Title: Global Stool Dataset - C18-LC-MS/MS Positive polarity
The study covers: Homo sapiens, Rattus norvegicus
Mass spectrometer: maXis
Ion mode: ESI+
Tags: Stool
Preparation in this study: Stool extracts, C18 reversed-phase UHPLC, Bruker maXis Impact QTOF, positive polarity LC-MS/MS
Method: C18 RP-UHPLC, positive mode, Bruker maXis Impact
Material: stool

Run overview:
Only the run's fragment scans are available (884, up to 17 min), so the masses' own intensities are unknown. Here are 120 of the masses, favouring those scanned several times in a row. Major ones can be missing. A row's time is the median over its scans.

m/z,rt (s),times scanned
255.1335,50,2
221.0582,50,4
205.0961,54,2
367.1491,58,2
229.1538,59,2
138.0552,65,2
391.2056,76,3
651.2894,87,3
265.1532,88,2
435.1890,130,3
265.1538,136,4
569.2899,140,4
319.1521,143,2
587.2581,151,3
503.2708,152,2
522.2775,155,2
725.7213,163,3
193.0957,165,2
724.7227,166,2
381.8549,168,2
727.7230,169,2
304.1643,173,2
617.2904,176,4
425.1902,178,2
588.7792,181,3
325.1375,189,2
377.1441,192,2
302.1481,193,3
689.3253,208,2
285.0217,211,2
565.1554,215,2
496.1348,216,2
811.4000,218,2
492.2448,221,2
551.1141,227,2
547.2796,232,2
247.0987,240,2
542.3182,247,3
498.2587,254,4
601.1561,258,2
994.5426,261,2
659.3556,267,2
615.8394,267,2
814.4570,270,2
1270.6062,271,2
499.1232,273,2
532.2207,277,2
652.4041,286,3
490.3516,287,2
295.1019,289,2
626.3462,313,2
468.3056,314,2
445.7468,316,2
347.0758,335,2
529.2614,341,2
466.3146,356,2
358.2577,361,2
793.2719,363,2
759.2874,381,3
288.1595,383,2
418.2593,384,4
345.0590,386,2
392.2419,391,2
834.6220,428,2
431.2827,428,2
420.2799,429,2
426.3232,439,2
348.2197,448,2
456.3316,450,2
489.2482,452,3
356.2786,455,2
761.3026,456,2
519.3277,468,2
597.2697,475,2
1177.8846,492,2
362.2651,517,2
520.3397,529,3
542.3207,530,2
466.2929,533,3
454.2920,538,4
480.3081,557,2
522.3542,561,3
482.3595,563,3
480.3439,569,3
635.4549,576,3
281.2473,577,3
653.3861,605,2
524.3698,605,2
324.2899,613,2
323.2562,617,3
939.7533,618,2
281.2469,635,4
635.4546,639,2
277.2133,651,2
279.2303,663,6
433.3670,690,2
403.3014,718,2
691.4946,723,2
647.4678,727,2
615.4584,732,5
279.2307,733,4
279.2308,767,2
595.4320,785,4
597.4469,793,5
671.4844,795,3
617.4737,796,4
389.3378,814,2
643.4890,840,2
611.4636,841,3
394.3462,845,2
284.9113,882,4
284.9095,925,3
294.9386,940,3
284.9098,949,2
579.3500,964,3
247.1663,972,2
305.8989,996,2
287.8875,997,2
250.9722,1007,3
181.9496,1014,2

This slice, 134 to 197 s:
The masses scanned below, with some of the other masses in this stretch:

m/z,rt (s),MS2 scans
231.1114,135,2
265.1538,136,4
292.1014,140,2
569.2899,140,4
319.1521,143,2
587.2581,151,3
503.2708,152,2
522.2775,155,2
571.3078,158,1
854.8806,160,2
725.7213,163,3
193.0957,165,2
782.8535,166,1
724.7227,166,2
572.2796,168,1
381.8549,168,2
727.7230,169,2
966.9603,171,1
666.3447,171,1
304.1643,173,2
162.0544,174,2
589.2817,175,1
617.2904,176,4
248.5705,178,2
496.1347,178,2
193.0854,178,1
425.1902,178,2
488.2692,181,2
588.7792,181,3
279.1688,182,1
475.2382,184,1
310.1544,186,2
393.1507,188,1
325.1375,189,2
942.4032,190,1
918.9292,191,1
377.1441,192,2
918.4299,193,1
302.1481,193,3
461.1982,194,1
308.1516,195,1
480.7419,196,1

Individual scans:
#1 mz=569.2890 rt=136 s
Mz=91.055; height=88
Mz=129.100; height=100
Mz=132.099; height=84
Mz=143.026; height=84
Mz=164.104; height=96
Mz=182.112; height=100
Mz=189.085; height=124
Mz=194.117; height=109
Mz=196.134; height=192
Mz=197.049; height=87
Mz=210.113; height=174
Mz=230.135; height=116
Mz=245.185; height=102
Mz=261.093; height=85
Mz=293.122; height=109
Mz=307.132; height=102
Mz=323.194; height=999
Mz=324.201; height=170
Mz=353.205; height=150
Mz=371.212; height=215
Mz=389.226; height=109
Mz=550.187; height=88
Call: Neutral losses: C6H12O6 to 389.226, C12H20O10 to 245.185. No formula scored well. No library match.

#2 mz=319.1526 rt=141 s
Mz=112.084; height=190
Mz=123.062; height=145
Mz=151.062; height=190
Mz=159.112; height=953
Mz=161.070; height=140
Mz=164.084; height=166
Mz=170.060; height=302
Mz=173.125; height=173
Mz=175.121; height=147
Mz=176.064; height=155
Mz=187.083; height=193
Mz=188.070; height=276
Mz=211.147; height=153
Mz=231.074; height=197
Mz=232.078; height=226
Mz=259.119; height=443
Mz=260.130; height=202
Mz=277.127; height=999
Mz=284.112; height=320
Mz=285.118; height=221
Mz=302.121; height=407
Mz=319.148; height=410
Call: Ion formula probably C14H19N6O3+. This scan alone may not settle the call.
Peak assignments: 151.062 = C6H7N4O+ (C8H12N2O2 lost) | 159.112 = C7H15N2O2+ (C7H4N4O lost) | 161.070 = C9H9N2O+ (C5H10N4O2 lost) | 170.060 = C11H8NO+ (C3H11N5O2 lost) | 175.121 = C11H15N2+ (C3H4N4O3 lost) | 187.083 = C6H11N4O3+ (C8H8N2 lost) | 188.070 = C11H10NO2+ (C3H9N5O lost) | 259.119 = C13H15N4O2+ (CH4N2O lost) | 277.127 = C13H17N4O3+ (CH2N2 lost) | 284.112 = C14H14N5O2+ (H2O + NH3 lost) | 302.121 = C14H16N5O3+ (NH3 lost) | 319.148 = C14H19N6O3+ precursor

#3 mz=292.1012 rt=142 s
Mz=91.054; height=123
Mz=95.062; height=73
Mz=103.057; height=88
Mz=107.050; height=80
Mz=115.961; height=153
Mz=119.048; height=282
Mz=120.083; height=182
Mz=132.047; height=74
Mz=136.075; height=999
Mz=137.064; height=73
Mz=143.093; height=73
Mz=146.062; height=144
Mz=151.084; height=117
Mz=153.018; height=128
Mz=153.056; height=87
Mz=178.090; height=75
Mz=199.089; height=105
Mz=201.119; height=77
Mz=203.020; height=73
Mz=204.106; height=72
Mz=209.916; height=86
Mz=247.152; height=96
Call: Neutral losses: C2H8NO4P to 151.084. Small ions: 91.054 C7H7+. No formula scored well. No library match.

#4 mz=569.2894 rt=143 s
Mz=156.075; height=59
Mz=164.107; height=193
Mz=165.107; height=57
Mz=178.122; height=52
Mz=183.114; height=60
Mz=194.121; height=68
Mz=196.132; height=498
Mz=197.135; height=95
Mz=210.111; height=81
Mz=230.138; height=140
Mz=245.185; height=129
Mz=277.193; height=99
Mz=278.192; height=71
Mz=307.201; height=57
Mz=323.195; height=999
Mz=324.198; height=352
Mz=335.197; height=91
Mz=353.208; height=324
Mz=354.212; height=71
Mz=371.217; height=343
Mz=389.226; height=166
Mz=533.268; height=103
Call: Neutral losses: 2 H2O to 533.268, C6H12O6 to 389.226, C12H20O10 to 245.185. No formula scored well. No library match.

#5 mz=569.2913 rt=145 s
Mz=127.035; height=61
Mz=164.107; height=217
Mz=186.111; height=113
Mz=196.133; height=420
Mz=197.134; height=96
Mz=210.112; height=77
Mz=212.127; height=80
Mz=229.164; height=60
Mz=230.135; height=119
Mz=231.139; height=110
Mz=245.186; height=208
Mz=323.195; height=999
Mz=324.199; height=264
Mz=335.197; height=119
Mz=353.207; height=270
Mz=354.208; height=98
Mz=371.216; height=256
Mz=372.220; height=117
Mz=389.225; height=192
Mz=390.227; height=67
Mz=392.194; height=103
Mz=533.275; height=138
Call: Neutral losses: C6H12O6 to 389.225, C12H20O10 to 245.186. No formula scored well. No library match.

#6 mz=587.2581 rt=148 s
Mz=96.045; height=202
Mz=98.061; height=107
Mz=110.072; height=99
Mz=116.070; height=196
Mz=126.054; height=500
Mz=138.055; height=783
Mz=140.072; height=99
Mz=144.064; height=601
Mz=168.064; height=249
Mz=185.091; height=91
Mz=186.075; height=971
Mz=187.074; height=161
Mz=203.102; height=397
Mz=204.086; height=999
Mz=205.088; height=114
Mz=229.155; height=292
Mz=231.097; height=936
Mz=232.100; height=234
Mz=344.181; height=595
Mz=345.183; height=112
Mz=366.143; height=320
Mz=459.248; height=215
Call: Small ions: 140.072 C7H10NO2+, 116.070 C5H10NO2+. No formula scored well. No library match.

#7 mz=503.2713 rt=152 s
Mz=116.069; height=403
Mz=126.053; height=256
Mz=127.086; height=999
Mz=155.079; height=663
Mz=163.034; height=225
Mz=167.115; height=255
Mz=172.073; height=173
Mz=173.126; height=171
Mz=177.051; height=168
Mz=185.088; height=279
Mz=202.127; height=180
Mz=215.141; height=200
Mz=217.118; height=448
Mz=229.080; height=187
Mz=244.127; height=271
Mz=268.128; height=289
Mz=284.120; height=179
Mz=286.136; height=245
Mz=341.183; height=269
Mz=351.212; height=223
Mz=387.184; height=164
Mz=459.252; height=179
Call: Ion formula probably C22H39N4O9+. The call may need more than this one scan.
Peak assignments: 116.069 = C5H10NO2+ | 127.086 = C6H11N2O+ | 155.079 = C7H11N2O2+ | 163.034 = C4H7N2O5+ | 167.115 = C4H15N4O3+ | 173.126 = C8H17N2O2+ | 177.051 = C5H9N2O5+ | 217.118 = C9H17N2O4+ | 229.080 = C9H13N2O5+ | 244.127 = C10H18N3O4+ | 268.128 = C12H18N3O4+ | 387.184 = C16H27N4O7+ (C6H12O2 lost)

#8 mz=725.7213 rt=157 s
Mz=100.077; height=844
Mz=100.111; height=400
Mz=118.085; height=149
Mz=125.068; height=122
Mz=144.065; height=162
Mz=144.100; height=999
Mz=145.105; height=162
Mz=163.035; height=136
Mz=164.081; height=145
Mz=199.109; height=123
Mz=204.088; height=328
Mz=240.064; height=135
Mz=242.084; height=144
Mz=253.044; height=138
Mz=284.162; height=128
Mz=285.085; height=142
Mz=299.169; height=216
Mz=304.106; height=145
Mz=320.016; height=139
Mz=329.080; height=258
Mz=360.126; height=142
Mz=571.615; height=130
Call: Small ions: 118.085 C5H12NO2+, 100.111 C6H14N+. No formula scored well. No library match.

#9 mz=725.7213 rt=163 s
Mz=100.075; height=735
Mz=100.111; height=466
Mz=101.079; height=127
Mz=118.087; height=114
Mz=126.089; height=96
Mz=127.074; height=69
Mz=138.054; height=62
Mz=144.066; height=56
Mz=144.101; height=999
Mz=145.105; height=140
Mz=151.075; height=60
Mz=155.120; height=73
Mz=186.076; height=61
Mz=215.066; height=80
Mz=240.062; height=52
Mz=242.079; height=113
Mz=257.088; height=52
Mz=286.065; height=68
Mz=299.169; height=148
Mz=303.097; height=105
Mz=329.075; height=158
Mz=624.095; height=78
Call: Small ions: 118.087 C5H12NO2+, 100.111 C6H14N+. No formula scored well. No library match.

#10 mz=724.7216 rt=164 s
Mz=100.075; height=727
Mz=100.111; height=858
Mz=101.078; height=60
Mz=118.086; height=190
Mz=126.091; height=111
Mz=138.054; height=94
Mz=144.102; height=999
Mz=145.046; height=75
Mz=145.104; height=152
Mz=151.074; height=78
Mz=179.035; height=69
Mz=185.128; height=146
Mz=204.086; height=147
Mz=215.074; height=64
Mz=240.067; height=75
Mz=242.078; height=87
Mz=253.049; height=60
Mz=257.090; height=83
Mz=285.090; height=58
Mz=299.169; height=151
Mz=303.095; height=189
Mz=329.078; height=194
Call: Small ions: 118.086 C5H12NO2+, 100.111 C6H14N+. Formula candidates: C46H94NO4+ 0.26. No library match.

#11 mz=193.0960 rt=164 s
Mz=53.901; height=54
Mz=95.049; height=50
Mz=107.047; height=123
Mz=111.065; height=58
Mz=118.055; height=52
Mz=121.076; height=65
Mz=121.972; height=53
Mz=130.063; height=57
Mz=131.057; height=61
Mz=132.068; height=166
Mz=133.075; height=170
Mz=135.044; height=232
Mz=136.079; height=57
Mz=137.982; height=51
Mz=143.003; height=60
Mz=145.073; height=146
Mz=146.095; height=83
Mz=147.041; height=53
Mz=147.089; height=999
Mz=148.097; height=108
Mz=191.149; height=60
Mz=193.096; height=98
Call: C10H13N2O2+; most likely C10H12N2O2 as [M+H]+. No structure assigned.
Peak assignments: 95.049 = C6H7O+ (C4H6N2O lost) | 107.047 = C7H7O+ (C3H6N2O lost) | 121.076 = C7H9N2+ (C3H4O2 lost) | 130.063 = C9H8N+ (CH5NO2 lost) | 133.075 = C8H9N2+ (C2H4O2 lost) | 135.044 = C8H7O2+ (C2H6N2 lost) | 147.089 = C9H11N2+ (CH2O2 lost) | 193.096 = C10H13N2O2+ precursor

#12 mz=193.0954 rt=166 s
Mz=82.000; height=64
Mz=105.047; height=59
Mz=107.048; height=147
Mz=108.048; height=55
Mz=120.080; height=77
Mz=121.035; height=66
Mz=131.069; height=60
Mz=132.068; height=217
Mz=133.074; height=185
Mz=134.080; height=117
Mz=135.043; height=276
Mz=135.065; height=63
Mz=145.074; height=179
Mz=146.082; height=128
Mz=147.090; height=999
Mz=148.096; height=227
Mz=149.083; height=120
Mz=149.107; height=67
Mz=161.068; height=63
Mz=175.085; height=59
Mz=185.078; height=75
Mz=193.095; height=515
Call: C10H13N2O2+; most likely C10H12N2O2 as [M+H]+. No structure assigned.
Peak assignments: 107.048 = C7H7O+ (C3H6N2O lost) | 120.080 = C8H10N+ (C2H3NO2 lost) | 133.074 = C8H9N2+ (C2H4O2 lost) | 135.043 = C8H7O2+ (C2H6N2 lost) | 145.074 = C9H9N2+ (CH4O2 lost) | 147.090 = C9H11N2+ (CH2O2 lost) | 149.107 = C9H13N2+ (CO2 lost) | 175.085 = C10H11N2O+ (H2O lost) | 193.095 = C10H13N2O2+ precursor

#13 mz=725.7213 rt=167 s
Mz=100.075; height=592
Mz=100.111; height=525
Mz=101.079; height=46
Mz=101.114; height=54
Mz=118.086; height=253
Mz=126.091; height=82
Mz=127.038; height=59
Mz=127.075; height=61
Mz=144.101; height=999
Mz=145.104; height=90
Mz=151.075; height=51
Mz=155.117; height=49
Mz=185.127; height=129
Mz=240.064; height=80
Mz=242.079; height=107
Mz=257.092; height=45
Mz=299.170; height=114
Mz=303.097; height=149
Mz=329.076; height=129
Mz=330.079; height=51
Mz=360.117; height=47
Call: Small ions: 118.086 C5H12NO2+, 100.111 C6H14N+. No formula scored well. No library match.

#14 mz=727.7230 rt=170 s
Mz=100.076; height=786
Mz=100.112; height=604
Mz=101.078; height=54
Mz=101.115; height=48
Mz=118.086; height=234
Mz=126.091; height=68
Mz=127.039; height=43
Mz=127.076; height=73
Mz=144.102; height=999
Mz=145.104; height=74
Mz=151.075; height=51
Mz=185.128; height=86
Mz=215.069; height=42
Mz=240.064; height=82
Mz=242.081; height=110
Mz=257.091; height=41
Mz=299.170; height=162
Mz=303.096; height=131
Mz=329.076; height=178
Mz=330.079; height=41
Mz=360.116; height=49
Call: Small ions: 118.086 C5H12NO2+, 100.112 C6H14N+. No formula scored well. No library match.

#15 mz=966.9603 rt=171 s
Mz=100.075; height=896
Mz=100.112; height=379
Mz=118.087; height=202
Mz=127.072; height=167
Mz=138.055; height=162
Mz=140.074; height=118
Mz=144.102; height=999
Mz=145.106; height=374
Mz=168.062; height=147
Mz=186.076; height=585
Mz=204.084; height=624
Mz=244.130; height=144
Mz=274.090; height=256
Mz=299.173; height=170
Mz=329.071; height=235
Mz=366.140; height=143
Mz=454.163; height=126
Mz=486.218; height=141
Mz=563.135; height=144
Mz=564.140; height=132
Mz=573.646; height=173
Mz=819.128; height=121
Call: Small ions: 118.087 C5H12NO2+, 100.112 C6H14N+. No formula scored well. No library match.

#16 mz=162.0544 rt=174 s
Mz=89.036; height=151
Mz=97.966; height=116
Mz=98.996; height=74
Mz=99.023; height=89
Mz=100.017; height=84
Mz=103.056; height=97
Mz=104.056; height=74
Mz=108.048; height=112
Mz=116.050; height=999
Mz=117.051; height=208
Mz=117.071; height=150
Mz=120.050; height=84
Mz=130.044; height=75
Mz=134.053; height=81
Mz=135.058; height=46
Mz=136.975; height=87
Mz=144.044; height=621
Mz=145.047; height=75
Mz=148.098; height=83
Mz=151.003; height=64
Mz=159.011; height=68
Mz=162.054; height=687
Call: C9H8NO2+; most likely C9H7NO2 as [M+H]+. No structure assigned.
Structure candidates for C9H7NO2 [M+H]+, most likely first: 2,8-Quinolinediol, O=c1ccc2cccc(O)c2[nH]1, p=23% | Quinoline-4,8-diol, Oc1ccnc2c(O)cccc12, p=5% | quinoline-2,6-diol, Oc1ccc2nc(O)ccc2c1, p=4% | something else, p=68%
Peak assignments: 116.050 = C8H6N+ (CH2O2 lost) | 144.044 = C9H6NO+ (H2O lost) | 162.054 = C9H8NO2+ precursor

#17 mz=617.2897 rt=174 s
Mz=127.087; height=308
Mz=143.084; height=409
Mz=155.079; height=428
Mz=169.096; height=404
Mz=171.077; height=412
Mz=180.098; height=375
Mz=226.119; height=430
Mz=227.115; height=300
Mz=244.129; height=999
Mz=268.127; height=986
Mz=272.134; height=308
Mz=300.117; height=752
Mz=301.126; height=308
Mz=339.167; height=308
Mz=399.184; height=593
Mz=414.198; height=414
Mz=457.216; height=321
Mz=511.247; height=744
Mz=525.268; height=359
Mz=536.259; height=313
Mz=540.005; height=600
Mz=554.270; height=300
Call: Ion formula probably C29H41N6O9+. Another ion of the same compound would help confirm this.
Peak assignments: 127.087 = C6H11N2O+ | 143.084 = C11H11+ | 169.096 = C8H13N2O2+ | 171.077 = C7H11N2O3+ | 180.098 = C5H14N3O4+ | 226.119 = C10H16N3O3+ | 244.129 = C10H18N3O4+ | 536.259 = C26H38N3O9+ (C3H3N3 lost)

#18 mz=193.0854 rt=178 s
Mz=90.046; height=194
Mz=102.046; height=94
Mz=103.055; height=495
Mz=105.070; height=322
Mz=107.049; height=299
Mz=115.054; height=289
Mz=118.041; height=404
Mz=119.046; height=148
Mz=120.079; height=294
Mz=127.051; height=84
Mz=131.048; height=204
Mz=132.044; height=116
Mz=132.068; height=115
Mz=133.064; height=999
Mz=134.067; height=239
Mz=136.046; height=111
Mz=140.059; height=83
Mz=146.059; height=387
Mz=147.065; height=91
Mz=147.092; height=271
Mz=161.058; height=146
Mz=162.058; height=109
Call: Neutral losses: CH4O to 161.058, C2H4O2 to 133.064. Formula candidates: C11H13O3+ 0.81. Under C11H13O3+: fragment formulas: 161.058 C10H9O2+, 133.064 C9H9O+, 131.048 C9H7O+, 115.054 C9H7+, 107.049 C7H7O+, 105.070 C8H9+, 103.055 C8H7+. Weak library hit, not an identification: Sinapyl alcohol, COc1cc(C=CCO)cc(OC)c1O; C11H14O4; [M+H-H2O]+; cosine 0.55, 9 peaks.

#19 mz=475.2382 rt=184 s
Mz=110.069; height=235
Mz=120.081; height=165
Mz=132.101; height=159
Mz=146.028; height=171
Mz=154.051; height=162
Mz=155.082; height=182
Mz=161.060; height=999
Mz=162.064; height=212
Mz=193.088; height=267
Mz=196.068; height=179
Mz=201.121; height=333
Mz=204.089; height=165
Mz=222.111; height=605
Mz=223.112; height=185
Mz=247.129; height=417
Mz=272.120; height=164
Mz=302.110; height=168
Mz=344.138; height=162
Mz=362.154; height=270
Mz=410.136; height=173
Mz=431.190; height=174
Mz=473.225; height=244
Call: Ion formula probably C20H35N4O9+. This scan alone may not settle the call.
Peak assignments: 120.081 = C8H10N+ | 132.101 = C6H14NO2+ | 154.051 = C7H8NO3+ | 155.082 = C7H11N2O2+ | 161.060 = C10H9O2+ | 201.121 = C9H17N2O3+ | 222.111 = C12H16NO3+ | 247.129 = C10H19N2O5+ | 362.154 = C14H24N3O8+ (C6H11NO lost)

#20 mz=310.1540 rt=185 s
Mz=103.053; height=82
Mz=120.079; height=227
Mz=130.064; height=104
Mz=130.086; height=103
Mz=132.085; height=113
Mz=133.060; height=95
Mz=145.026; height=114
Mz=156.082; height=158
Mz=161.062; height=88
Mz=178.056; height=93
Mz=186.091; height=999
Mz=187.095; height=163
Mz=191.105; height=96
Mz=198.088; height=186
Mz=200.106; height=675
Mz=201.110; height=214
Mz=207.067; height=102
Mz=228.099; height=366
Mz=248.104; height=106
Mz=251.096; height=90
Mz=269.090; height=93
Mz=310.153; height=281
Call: Ion formula probably C18H20N3O2+. Class: Indoles and derivatives.
Structure candidates for C18H19N3O2 [M+H]+, most likely first: Cc1nccn1CC1CCc2c(c3cccc(O)c3n2C)C1=O, p=29% | Cc1nccn1CC1CCc2c(c3ccc(O)cc3n2C)C1=O, p=10% | Cc1nccn1CC1CCc2c(c3cc(O)ccc3n2C)C1=O, p=10% | something else, p=51%
Peak assignments: 103.053 = C8H7+ | 120.079 = C8H10N+ (C10H10N2O2 lost) | 130.064 = C9H8N+ (C9H12N2O2 lost) | 130.086 = C6H12NO2+ (C12H8N2 lost) | 156.082 = C11H10N+ (C7H10N2O2 lost) | 186.091 = C12H12NO+ (C6H8N2O lost) | 191.105 = C12H15O2+ (C6H5N3 lost) | 200.106 = C13H14NO+ (C5H6N2O lost) | 228.099 = C14H14NO2+ (C4H6N2 lost) | 248.104 = C17H14NO+ (CH6N2O lost) | 310.153 = C18H20N3O2+ precursor

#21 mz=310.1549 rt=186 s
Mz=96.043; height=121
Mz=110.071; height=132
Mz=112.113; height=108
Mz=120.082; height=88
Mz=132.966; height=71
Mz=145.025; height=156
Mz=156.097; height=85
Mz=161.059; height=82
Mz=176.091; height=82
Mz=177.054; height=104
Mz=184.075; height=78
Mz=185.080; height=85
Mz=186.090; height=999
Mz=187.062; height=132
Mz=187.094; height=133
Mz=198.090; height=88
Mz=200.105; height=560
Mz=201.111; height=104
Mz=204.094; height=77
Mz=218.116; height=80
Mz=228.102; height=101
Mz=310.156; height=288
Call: C18H20N3O2+; most likely C18H19N3O2 as [M+H]+. No structure assigned. Class: Indoles and derivatives.
Structure candidates for C18H19N3O2 [M+H]+, most likely first: Cc1nccn1CC1CCc2c(c3cccc(O)c3n2C)C1=O, p=23% | Cc1nccn1CC1CCc2c(c3cc(O)ccc3n2C)C1=O, p=15% | Cc1nccn1CC1CCc2c(c3ccc(O)cc3n2C)C1=O, p=15% | something else, p=47%
Peak assignments: 96.043 = C5H6NO+ | 110.071 = C5H8N3+ | 112.113 = C7H14N+ (C11H6N2O2 lost) | 161.059 = C10H9O2+ (C8H11N3 lost) | 184.075 = C12H10NO+ (C6H10N2O lost) | 186.090 = C12H12NO+ (C6H8N2O lost) | 198.090 = C13H12NO+ (C5H8N2O lost) | 200.105 = C13H14NO+ (C5H6N2O lost) | 218.116 = C13H16NO2+ (C5H4N2 lost) | 228.102 = C14H14NO2+ (C4H6N2 lost) | 310.156 = C18H20N3O2+ precursor

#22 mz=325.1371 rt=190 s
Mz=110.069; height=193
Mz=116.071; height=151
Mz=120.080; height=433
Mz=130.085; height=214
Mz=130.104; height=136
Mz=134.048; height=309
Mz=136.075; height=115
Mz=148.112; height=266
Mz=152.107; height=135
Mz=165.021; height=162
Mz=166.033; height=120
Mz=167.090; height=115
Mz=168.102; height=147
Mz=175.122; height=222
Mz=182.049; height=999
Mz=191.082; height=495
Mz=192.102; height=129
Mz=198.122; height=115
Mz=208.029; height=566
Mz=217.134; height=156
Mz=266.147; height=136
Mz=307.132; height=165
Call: Small ions: 116.071 C5H10NO2+. No formula scored well. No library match.

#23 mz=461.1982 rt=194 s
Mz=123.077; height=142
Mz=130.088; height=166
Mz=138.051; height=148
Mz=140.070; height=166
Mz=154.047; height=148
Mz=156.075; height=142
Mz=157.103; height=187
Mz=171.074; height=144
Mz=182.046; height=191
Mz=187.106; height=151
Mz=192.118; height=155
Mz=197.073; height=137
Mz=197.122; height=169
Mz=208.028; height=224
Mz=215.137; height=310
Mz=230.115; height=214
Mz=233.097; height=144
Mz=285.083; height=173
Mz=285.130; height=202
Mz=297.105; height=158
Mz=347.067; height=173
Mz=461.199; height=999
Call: Ion formula probably C21H33O11+. Another ion of the same compound would help confirm this. Some main peaks are unassigned, so the spectrum may be mixed.

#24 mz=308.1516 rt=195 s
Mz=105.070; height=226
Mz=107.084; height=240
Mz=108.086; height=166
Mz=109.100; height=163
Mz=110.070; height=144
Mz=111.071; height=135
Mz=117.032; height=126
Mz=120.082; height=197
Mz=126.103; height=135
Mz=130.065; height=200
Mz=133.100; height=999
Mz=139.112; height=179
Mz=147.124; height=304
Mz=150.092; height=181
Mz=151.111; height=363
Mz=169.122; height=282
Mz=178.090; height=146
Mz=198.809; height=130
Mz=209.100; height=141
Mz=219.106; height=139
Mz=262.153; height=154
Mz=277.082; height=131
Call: Small ions: 147.124 C5H15N4O+. Formula candidates: C13H26NO5S+ 0.19. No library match.

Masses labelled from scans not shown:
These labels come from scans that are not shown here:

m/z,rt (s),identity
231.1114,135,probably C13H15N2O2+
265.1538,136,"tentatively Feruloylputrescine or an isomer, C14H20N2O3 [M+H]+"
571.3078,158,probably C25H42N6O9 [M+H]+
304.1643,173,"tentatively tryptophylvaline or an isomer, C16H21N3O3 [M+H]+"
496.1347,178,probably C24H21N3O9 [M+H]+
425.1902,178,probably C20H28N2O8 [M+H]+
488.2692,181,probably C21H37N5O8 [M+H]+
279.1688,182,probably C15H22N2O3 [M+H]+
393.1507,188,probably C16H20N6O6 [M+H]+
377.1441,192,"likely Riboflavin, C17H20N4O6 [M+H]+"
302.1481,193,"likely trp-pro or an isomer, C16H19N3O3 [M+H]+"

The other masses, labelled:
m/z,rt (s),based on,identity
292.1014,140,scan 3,unassigned
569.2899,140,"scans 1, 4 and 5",unassigned
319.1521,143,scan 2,tentatively C14H19N6O3+
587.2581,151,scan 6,unassigned
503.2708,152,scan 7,tentatively C22H39N4O9+
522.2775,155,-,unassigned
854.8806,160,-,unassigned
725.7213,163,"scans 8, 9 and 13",unassigned
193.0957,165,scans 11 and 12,probably C10H12N2O2 [M+H]+
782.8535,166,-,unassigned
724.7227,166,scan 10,unassigned
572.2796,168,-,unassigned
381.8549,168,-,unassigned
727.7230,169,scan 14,unassigned
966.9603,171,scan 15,unassigned
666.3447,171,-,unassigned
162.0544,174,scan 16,probably C9H7NO2 [M+H]+
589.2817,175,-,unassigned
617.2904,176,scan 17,tentatively C29H41N6O9+
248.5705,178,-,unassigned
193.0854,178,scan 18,unassigned
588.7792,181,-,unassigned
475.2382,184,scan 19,tentatively C20H35N4O9+
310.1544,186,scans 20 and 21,probably C18H19N3O2 [M+H]+
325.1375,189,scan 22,unassigned
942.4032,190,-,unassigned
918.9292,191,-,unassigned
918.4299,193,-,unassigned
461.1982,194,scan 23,tentatively C21H33O11+ (the spectrum may be mixed)
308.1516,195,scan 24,unassigned
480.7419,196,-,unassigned